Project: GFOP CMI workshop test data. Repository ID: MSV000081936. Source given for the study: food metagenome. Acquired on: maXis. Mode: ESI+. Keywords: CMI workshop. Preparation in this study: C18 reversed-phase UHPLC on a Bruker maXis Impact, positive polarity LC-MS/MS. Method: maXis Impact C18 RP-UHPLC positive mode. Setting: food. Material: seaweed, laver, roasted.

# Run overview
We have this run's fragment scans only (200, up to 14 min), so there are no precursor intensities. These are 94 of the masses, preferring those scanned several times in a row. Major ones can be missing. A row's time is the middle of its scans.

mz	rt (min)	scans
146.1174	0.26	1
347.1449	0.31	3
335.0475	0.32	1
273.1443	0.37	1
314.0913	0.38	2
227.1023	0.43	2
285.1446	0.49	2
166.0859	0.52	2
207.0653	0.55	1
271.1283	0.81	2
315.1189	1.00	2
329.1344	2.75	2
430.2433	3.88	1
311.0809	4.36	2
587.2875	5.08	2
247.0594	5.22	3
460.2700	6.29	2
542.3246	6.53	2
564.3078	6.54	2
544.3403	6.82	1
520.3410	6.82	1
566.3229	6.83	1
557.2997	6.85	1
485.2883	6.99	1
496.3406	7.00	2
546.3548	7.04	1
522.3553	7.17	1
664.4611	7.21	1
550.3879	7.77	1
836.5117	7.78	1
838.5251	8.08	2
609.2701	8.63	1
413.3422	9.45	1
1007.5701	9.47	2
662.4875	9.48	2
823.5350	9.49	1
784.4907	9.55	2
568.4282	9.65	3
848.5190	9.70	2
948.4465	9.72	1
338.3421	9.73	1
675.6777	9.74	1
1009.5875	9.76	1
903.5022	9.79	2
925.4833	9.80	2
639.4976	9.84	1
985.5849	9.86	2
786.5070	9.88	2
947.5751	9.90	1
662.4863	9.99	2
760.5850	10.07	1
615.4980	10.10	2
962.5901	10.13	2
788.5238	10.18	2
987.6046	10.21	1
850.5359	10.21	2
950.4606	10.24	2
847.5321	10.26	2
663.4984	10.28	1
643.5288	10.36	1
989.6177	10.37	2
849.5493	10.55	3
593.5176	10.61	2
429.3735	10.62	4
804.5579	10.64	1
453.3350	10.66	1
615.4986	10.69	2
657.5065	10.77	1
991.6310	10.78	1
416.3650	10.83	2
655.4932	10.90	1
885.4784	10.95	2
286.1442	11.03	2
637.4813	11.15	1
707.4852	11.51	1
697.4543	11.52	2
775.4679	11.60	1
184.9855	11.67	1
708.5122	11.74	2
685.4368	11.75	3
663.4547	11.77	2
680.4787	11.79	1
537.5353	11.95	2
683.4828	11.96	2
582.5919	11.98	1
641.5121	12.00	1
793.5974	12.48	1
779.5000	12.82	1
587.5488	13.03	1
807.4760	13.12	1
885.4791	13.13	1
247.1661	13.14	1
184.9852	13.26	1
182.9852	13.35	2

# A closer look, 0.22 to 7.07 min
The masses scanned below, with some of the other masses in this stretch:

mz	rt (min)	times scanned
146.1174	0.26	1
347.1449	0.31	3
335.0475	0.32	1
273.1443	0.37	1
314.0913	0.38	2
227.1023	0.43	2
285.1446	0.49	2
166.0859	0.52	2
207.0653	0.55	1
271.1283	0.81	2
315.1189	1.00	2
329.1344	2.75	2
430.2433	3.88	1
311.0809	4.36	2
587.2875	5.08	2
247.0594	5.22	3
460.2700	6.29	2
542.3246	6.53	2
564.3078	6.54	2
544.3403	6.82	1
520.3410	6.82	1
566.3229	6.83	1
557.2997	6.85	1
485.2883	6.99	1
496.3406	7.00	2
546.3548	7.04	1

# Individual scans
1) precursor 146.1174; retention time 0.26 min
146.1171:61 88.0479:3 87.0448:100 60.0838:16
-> Likely Acetylcholine, CC(=O)OCC[N+](C)(C)C (C7H16NO2, [M]+). Estimated probability 0.71.
Possible structures for C7H16NO2 [M]+ (probability):
Acetylcholine, CC(=O)OCC[N+](C)(C)C 0.71
Deoxycarnitine, C[N+](C)(C)CCCC(=O)O 0.05
other 0.24
Assigned peaks:
87.0448: C4H7O2+ (*CCOC(C)=O)
146.1171: precursor

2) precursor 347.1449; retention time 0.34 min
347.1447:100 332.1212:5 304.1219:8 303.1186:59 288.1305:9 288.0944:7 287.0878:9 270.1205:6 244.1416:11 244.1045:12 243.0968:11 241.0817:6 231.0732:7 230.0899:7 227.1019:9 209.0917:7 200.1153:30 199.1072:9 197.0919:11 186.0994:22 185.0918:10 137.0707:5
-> Level 3: C14H22N2O8 | [M+H]+ | Porphyra-334 or isomer | COC1=C(NC(C(=O)O)C(C)O)CC(O)(CO)CC1=NCC(=O)O.
Assigned peaks:
137.0707: C7H9N2O+
185.0918: C8H13N2O3+
197.0919: C9H13N2O3+
199.1072: C9H15N2O3+
209.0917: C10H13N2O3+
227.1019: C10H15N2O4+
230.0899: C9H14N2O5+•
241.0817: C10H13N2O5+
243.0968: C10H15N2O5+
244.1045: C10H16N2O5+•
270.1205: C12H18N2O5+•
287.0878: C11H15N2O7+ (C3H8O lost)
288.1305: C12H20N2O6+•
303.1186: C12H19N2O7+ (C2H4O lost)
347.1447: precursor

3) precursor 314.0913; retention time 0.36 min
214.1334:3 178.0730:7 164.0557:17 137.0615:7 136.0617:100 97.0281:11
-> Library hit: 5'-Deoxy-5'-(methylsulfinyl)adenosine; C11H15N5O4S; [M+H]+; OC1C(CS(C)=O)OC(n2cnc3c(N)ncnc32)C1O.
Assigned peaks:
97.0281: C5H5O2+
136.0617: C5H6N5+ protonated adenine
178.0730: C7H8N5O+

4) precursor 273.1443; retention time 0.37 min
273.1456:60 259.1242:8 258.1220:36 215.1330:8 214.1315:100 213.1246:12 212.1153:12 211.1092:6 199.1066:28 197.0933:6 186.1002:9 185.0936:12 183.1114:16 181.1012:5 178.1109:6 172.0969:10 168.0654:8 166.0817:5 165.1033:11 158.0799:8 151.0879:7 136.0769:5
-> Fragments with one fitting formula: 172.0969 C8H14NO3+, 168.0654 C8H10NO3+. Candidate ion formulas, none certain: C12H21N2O5+, score 0.12.

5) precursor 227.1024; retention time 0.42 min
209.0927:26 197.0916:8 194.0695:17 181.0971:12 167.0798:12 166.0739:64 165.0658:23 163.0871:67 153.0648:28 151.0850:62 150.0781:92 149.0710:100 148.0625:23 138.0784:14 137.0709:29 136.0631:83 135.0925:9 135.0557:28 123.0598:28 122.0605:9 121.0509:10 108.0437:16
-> Likely formula C10H14N2O4 ([M+H]+, ion C10H15N2O4+). Estimated probability 1.00.
Assigned peaks:
108.0437: C6H6NO+
122.0605: C7H8NO+
135.0557: C7H7N2O+ (C3H8O3 lost)
135.0925: C8H11N2+ (C2H4O4 lost)
136.0631: C7H8N2O+•
137.0709: C7H9N2O+ (C3H6O3 lost)
138.0784: C7H10N2O+•
148.0625: C8H8N2O+•
149.0710: C8H9N2O+ (C2H6O3 lost)
150.0781: C8H10N2O+•
163.0871: C9H11N2O+ (CH2O2 + H2O lost)
165.0658: C8H9N2O2+ (C2H6O2 lost)
166.0739: C8H10N2O2+•
181.0971: C9H13N2O2+ (CH2O2 lost)
194.0695: C9H10N2O3+•
197.0916: C9H13N2O3+ (CH2O lost)
209.0927: C10H13N2O3+ (H2O lost)

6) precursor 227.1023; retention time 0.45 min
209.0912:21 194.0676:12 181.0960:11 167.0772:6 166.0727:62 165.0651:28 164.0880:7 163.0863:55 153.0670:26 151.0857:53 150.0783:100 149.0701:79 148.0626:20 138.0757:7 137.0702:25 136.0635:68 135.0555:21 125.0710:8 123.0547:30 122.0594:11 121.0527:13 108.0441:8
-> Likely formula C10H14N2O4 ([M+H]+, ion C10H15N2O4+). Estimated probability 1.00.
Assigned peaks:
108.0441: C6H6NO+
121.0527: C7H7NO+•
122.0594: C7H8NO+
123.0547: C6H7N2O+
125.0710: C6H9N2O+
135.0555: C7H7N2O+ (C3H8O3 lost)
136.0635: C7H8N2O+•
137.0702: C7H9N2O+ (C3H6O3 lost)
148.0626: C8H8N2O+•
149.0701: C8H9N2O+ (C2H6O3 lost)
150.0783: C8H10N2O+•
151.0857: C8H11N2O+ (C2H4O3 lost)
163.0863: C9H11N2O+ (CH2O2 + H2O lost)
165.0651: C8H9N2O2+ (C2H6O2 lost)
209.0912: C10H13N2O3+ (H2O lost)

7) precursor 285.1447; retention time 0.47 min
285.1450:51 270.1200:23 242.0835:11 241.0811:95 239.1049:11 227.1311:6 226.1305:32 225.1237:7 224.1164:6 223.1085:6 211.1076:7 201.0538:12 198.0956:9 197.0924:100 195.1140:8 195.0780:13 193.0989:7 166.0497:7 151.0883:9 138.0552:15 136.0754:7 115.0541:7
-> Best structure, with high confidence: Palythene, CC=CNC1=C(OC)C(=NCC(=O)O)CC(O)(CO)C1 (C13H20N2O5, [M+H]+). Estimated probability 0.94. Likely class: Carboxylic acids and derivatives.
Possible structures for C13H20N2O5 [M+H]+ (probability):
Palythene, CC=CNC1=C(OC)C(=NCC(=O)O)CC(O)(CO)C1 0.94
other 0.06
Assigned peaks:
115.0541: C9H7+
136.0754: C8H10NO+
138.0552: C7H8NO2+
166.0497: C8H8NO3+
197.0924: C9H13N2O3+ (C4H8O2 lost)
211.1076: C10H15N2O3+ (C3H6O2 lost)
223.1085: C11H15N2O3+ (C2H6O2 lost)
225.1237: C11H17N2O3+ (*N=C1CC(O)(CO)CC(NC=CC)=C1OC)
226.1305: C11H18N2O3+•
241.0811: C10H13N2O5+ (C3H8 lost)
270.1200: C12H18N2O5+•
285.1450: precursor

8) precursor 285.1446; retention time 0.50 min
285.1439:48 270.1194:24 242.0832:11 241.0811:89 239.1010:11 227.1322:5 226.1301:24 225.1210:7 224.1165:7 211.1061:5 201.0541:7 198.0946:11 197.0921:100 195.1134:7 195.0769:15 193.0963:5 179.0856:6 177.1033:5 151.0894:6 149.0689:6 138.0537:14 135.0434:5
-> Candidate ion formulas, none certain: C13H21N2O5+, score 0.81. The first would be C13H20N2O5 as [M+H]+. If C13H21N2O5+: assigned ions: 241.0811 C10H13N2O5+, 197.0921 C9H13N2O3+, 195.1134 C10H15N2O2+, 195.0769 C9H11N2O3+, 193.0963 C10H13N2O2+, 135.0434 C8H7O2+. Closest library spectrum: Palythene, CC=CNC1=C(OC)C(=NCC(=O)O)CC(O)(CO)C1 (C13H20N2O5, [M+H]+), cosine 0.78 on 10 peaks; too weak to name it.

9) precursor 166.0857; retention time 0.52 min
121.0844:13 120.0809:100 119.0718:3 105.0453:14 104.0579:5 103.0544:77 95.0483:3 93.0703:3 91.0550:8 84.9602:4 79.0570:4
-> Phenylalanine, C9H11NO2, [M+H]+, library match (level 2). SMILES NC(Cc1ccccc1)C(=O)O.
Assigned peaks:
91.0550: C7H7+ benzyl/tropylium
93.0703: C7H9+ (*Cc1ccccc1)
95.0483: C6H7O+ (C3H5NO lost)
103.0544: C8H7+ (CH5NO2 lost)
120.0809: C8H10N+ phenylalanine immonium

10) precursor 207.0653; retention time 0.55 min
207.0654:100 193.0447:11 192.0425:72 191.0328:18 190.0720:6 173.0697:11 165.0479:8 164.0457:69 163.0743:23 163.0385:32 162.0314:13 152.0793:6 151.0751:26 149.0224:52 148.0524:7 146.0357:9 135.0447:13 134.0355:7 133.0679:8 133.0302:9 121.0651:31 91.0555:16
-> Tentative composition C11H11O4+. Possibly formed in the source. Estimated probability 0.52.
Assigned peaks:
121.0651: C8H9O+ (C3H2O3 lost)
134.0355: C8H6O2+•
135.0447: C8H7O2+ (C3H4O2 lost)
146.0357: C9H6O2+•
149.0224: C8H5O3+ (C3H6O lost)
151.0751: C9H11O2+ (C2O2 lost)
162.0314: C9H6O3+•
163.0385: C9H7O3+ (C2H4O lost)
192.0425: C10H8O4+•
207.0654: precursor

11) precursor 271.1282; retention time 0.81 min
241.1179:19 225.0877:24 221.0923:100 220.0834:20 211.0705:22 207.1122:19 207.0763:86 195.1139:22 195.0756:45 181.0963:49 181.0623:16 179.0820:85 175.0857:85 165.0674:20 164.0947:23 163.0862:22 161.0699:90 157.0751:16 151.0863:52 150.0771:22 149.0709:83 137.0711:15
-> Tentative composition C12H19N2O5+. Estimated probability 0.62.
Assigned peaks:
137.0711: C7H9N2O+
149.0709: C8H9N2O+
151.0863: C8H11N2O+
157.0751: C10H9N2+
163.0862: C9H11N2O+
164.0947: C9H12N2O+•
175.0857: C10H11N2O+
179.0820: C9H11N2O2+ (C3H8O3 lost)
181.0963: C9H13N2O2+ (C3H6O3 lost)
195.0756: C9H11N2O3+ (C3H8O2 lost)
207.0763: C10H11N2O3+
207.1122: C11H15N2O2+ (CH2O2 + H2O lost)
211.0705: C9H11N2O4+ (C3H8O lost)
220.0834: C11H12N2O3+•
221.0923: C11H13N2O3+
225.0877: C10H13N2O4+ (C2H6O lost)
241.1179: C11H17N2O4+ (CH2O lost)

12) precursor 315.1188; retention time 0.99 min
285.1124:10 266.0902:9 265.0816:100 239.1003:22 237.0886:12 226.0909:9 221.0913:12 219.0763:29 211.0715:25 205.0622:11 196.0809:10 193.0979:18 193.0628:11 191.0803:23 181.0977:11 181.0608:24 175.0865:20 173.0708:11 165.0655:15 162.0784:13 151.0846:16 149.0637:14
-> Likely formula C13H18N2O7 ([M+H]+, ion C13H19N2O7+). Estimated probability 0.91. Likely class: Carboxylic acids and derivatives.
Assigned peaks:
162.0784: C9H10N2O+•
165.0655: C8H9N2O2+
173.0708: C10H9N2O+
175.0865: C10H11N2O+
181.0608: C8H9N2O3+
181.0977: C9H13N2O2+
193.0979: C10H13N2O2+
196.0809: C6H14NO6+
211.0715: C9H11N2O4+
219.0763: C11H11N2O3+
221.0913: C11H13N2O3+ (C2H6O4 lost)
265.0816: C12H13N2O5+

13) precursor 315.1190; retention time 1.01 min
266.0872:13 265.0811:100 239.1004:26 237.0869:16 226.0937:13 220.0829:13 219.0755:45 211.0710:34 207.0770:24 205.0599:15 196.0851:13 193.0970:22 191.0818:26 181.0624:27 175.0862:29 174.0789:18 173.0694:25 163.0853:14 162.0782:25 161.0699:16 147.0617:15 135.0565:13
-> Likely formula C13H18N2O7 ([M+H]+, ion C13H19N2O7+). Estimated probability 0.93.
Assigned peaks:
162.0782: C9H10N2O+•
174.0789: C10H10N2O+•
175.0862: C10H11N2O+
191.0818: C10H11N2O2+
193.0970: C10H13N2O2+
196.0851: C9H12N2O3+•
205.0599: C10H9N2O3+
207.0770: C10H11N2O3+
211.0710: C9H11N2O4+
219.0755: C11H11N2O3+
237.0869: C11H13N2O4+ (C2H6O3 lost)
265.0811: C12H13N2O5+

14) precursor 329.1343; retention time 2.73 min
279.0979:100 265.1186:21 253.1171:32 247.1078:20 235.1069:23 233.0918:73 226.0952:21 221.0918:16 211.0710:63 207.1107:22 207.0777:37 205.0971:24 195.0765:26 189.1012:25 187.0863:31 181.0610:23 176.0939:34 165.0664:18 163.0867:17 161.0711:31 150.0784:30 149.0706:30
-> Likely formula C14H20N2O7 ([M+H]+, ion C14H21N2O7+). Estimated probability 0.92.
Possible structures for C14H20N2O7 [M+H]+ (probability):
CC=C(NC1=C(OC)C(=NCC(=O)O)CC(O)(CO)C1)C(=O)O 0.21
COC1=C(NC(C(=O)O)C(C)O)C=C(CO)CC1=NCC(=O)O (in silico) 0.07
other 0.72
Assigned peaks:
149.0706: C8H9N2O+
150.0784: C8H10N2O+•
161.0711: C9H9N2O+
163.0867: C9H11N2O+
165.0664: C8H9N2O2+
176.0939: C10H12N2O+•
181.0610: C8H9N2O3+
187.0863: C11H11N2O+
195.0765: C9H11N2O3+
205.0971: C11H13N2O2+
211.0710: C9H11N2O4+
221.0918: C11H13N2O3+
226.0952: C10H14N2O4+•
233.0918: C12H13N2O3+
235.1069: C12H15N2O3+ (C2H6O4 lost)
247.1078: C13H15N2O3+
265.1186: C13H17N2O4+ (CH2O2 + H2O lost)
279.0979: C13H15N2O5+

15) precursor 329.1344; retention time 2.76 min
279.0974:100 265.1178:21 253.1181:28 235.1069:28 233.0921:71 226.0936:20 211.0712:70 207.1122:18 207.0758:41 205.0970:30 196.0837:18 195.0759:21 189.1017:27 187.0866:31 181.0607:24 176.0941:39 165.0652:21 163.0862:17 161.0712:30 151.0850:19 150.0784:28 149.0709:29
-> Likely formula C14H20N2O7 ([M+H]+, ion C14H21N2O7+). Estimated probability 0.92.
Possible structures for C14H20N2O7 [M+H]+ (probability):
CC=C(NC1=C(OC)C(=NCC(=O)O)CC(O)(CO)C1)C(=O)O 0.21
COC1=C(NC(C(=O)O)C(C)O)C=C(CO)CC1=NCC(=O)O (in silico) 0.07
other 0.72
Assigned peaks:
149.0709: C8H9N2O+
150.0784: C8H10N2O+•
161.0712: C9H9N2O+
163.0862: C9H11N2O+
165.0652: C8H9N2O2+
176.0941: C10H12N2O+•
181.0607: C8H9N2O3+
187.0866: C11H11N2O+
189.1017: C11H13N2O+
195.0759: C9H11N2O3+
196.0837: C9H12N2O3+•
205.0970: C11H13N2O2+
207.0758: C10H11N2O3+
207.1122: C11H15N2O2+
211.0712: C9H11N2O4+
233.0921: C12H13N2O3+
235.1069: C12H15N2O3+ (C2H6O4 lost)
253.1181: C12H17N2O4+ (C2H4O3 lost)
265.1178: C13H17N2O4+ (CH2O2 + H2O lost)
279.0974: C13H15N2O5+

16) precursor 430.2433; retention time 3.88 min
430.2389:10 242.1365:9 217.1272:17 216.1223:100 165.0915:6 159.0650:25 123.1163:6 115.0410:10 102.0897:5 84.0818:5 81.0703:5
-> Likely COC(=O)CCC(=O)OCCN1C(C)(C)CC(OC(=O)CCC(=O)OC)CC1(C)C (C21H35NO8, [M+H]+). Estimated probability 0.78.
Possible structures for C21H35NO8 [M+H]+ (probability):
COC(=O)CCC(=O)OCCN1C(C)(C)CC(OC(=O)CCC(=O)OC)CC1(C)C 0.78
other 0.22
Assigned peaks:
81.0703: C6H9+
123.1163: C9H15+
159.0650: C7H11O4+ (*CCOC(=O)CCC(=O)OC)
165.0915: C10H13O2+
216.1223: C10H18NO4+
430.2389: precursor

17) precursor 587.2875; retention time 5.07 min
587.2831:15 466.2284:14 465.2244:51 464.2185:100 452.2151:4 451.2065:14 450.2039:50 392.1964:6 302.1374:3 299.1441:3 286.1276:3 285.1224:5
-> Likely formula C33H38N4O6 ([M+H]+, ion C33H39N4O6+). Estimated probability 0.99. Likely class: Tetrapyrroles and derivatives.
Assigned peaks:
285.1224: C16H17N2O3+
392.1964: C23H26N3O3+
464.2185: C26H30N3O5+
465.2244: C26H31N3O5+•
587.2831: precursor

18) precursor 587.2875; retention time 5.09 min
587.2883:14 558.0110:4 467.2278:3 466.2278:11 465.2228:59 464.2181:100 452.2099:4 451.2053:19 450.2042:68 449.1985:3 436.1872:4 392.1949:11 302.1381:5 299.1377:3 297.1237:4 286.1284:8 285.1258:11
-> Likely formula C33H38N4O6 ([M+H]+, ion C33H39N4O6+). Estimated probability 0.99.
Assigned peaks:
285.1258: C19H15N3+•
286.1284: C13H20NO6+
302.1381: C17H20NO4+
392.1949: C20H28N2O6+•
464.2181: C26H30N3O5+
587.2883: precursor

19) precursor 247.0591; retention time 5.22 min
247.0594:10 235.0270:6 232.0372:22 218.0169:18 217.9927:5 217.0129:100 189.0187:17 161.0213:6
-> Level 2: Isopimpinellin | C13H10O5 | [M+H]+ | COc1c2ccoc2c(OC)c2oc(=O)ccc12.
Assigned peaks:
232.0372: C12H8O5+•
247.0594: precursor

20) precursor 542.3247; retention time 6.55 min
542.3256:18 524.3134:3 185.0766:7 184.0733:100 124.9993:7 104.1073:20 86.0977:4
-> Lipid: LPC 20:5 (C28H48NO7P, [M+H]+).
Assigned peaks:
104.1073: C5H14NO+
124.9993: C2H6O4P+
184.0733: C5H15NO4P+
542.3256: precursor

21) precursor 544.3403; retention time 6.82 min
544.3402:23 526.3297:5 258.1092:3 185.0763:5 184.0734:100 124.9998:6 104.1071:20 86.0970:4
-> Level 3: LPC 20:4 | C28H50NO7P | [M+H]+. Double-bond position and branching are not determined.
Assigned peaks:
86.0970: C5H12N+
104.1071: C5H14NO+
124.9998: C2H6O4P+
184.0734: C5H15NO4P+
526.3297: C28H49NO6P+ (H2O lost)
544.3402: precursor

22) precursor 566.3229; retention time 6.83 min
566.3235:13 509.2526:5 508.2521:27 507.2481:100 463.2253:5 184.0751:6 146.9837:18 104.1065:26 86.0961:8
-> Elutes with scan 21, and together they fit one molecule, C28H50NO7P, as [M+H]+ there and [M+Na]+ here. Probably LPC 20:4, C28H50NO7P, as [M+Na]+. Estimated probability 0.87.
Assigned peaks:
86.0961: C5H12N+
104.1065: C5H14NO+
146.9837: C4H4O4P+
184.0751: C12H10NO+
507.2481: C25H41NaO7P+ (C3H9N lost)
566.3235: precursor

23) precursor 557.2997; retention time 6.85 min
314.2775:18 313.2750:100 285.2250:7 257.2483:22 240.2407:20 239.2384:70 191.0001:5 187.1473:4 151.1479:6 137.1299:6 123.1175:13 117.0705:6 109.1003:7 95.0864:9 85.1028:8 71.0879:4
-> Fragments with one fitting formula: 151.1479 C11H19+, 123.1175 C9H15+, 117.0705 C9H9+.

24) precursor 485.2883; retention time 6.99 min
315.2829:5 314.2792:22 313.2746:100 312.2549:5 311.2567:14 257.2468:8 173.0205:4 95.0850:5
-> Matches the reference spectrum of LPG 16:0: C22H45O9P, ion [M+H]+.
Assigned peaks:
173.0205: C3H10O6P+
257.2468: C16H33O2+
313.2746: C19H37O3+

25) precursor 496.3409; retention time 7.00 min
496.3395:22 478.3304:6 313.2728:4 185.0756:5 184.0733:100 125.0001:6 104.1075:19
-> [M+H]+ of LPC 16:0, C24H50NO7P (rule-based lipid annotation). Branching and the place of the chain on the backbone are not determined.
Assigned peaks:
104.1075: C5H14NO+
125.0001: C2H6O4P+
184.0733: C5H15NO4P+
478.3304: C24H49NO6P+ (H2O lost)
496.3395: precursor

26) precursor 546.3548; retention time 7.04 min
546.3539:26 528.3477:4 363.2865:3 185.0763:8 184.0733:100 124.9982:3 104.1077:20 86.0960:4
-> Level 3: LPC 20:3 | C28H52NO7P | [M+H]+. Double-bond position and branching are not determined.
Assigned peaks:
86.0960: C5H12N+
104.1077: C5H14NO+
184.0733: C5H15NO4P+
546.3539: precursor

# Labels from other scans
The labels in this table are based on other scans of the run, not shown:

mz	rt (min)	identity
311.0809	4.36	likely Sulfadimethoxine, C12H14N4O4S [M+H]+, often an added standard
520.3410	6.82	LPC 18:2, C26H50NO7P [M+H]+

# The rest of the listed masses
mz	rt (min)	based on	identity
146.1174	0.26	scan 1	likely Acetylcholine, C7H16NO2 [M]+
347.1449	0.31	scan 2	tentatively Porphyra-334 or an isomer, C14H22N2O8 [M+H]+
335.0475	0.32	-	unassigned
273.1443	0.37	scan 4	unassigned
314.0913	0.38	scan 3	putatively 5'-Deoxy-5'-(methylsulfinyl)adenosine, C11H15N5O4S [M+H]+
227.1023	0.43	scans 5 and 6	probably C10H14N2O4 [M+H]+
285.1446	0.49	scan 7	Palythene, C13H20N2O5 [M+H]+
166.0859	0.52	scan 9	putatively Phenylalanine, C9H11NO2 [M+H]+
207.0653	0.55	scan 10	tentatively C11H11O4+
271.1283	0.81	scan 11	tentatively C12H19N2O5+
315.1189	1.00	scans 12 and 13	probably C13H18N2O7 [M+H]+
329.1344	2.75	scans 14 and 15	probably C14H20N2O7 [M+H]+
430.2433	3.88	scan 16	likely COC(=O)CCC(=O)OCCN1C(C)(C)CC(OC(=O)CCC(=O)OC)CC1(C)C, C21H35NO8 [M+H]+, usually a lab contaminant
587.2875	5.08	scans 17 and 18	probably C33H38N4O6 [M+H]+
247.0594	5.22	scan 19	putatively Isopimpinellin, C13H10O5 [M+H]+
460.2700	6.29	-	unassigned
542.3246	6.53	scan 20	LPC 20:5, C28H48NO7P [M+H]+
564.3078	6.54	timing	probably [M+Na]+ of the molecule that gives 542.3246 (LPC 20:5)
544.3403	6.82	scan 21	LPC 20:4, C28H50NO7P [M+H]+
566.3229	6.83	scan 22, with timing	probably [M+Na]+ of the molecule that gives 544.3403 (LPC 20:4)
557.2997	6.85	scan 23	unassigned
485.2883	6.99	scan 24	putatively LPG 16:0, C22H45O9P [M+H]+
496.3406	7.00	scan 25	LPC 16:0, C24H50NO7P [M+H]+
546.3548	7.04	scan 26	LPC 20:3, C28H52NO7P [M+H]+

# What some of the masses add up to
- At 6.53 min, 2 masses probably come from one molecule, LPC 20:5 (C28H48NO7P): 542.3246 [M+H]+ and 564.3078 [M+Na]+.
- At 6.82 min, 2 masses probably come from one molecule, LPC 20:4 (C28H50NO7P): 544.3403 [M+H]+ and 566.3229 [M+Na]+.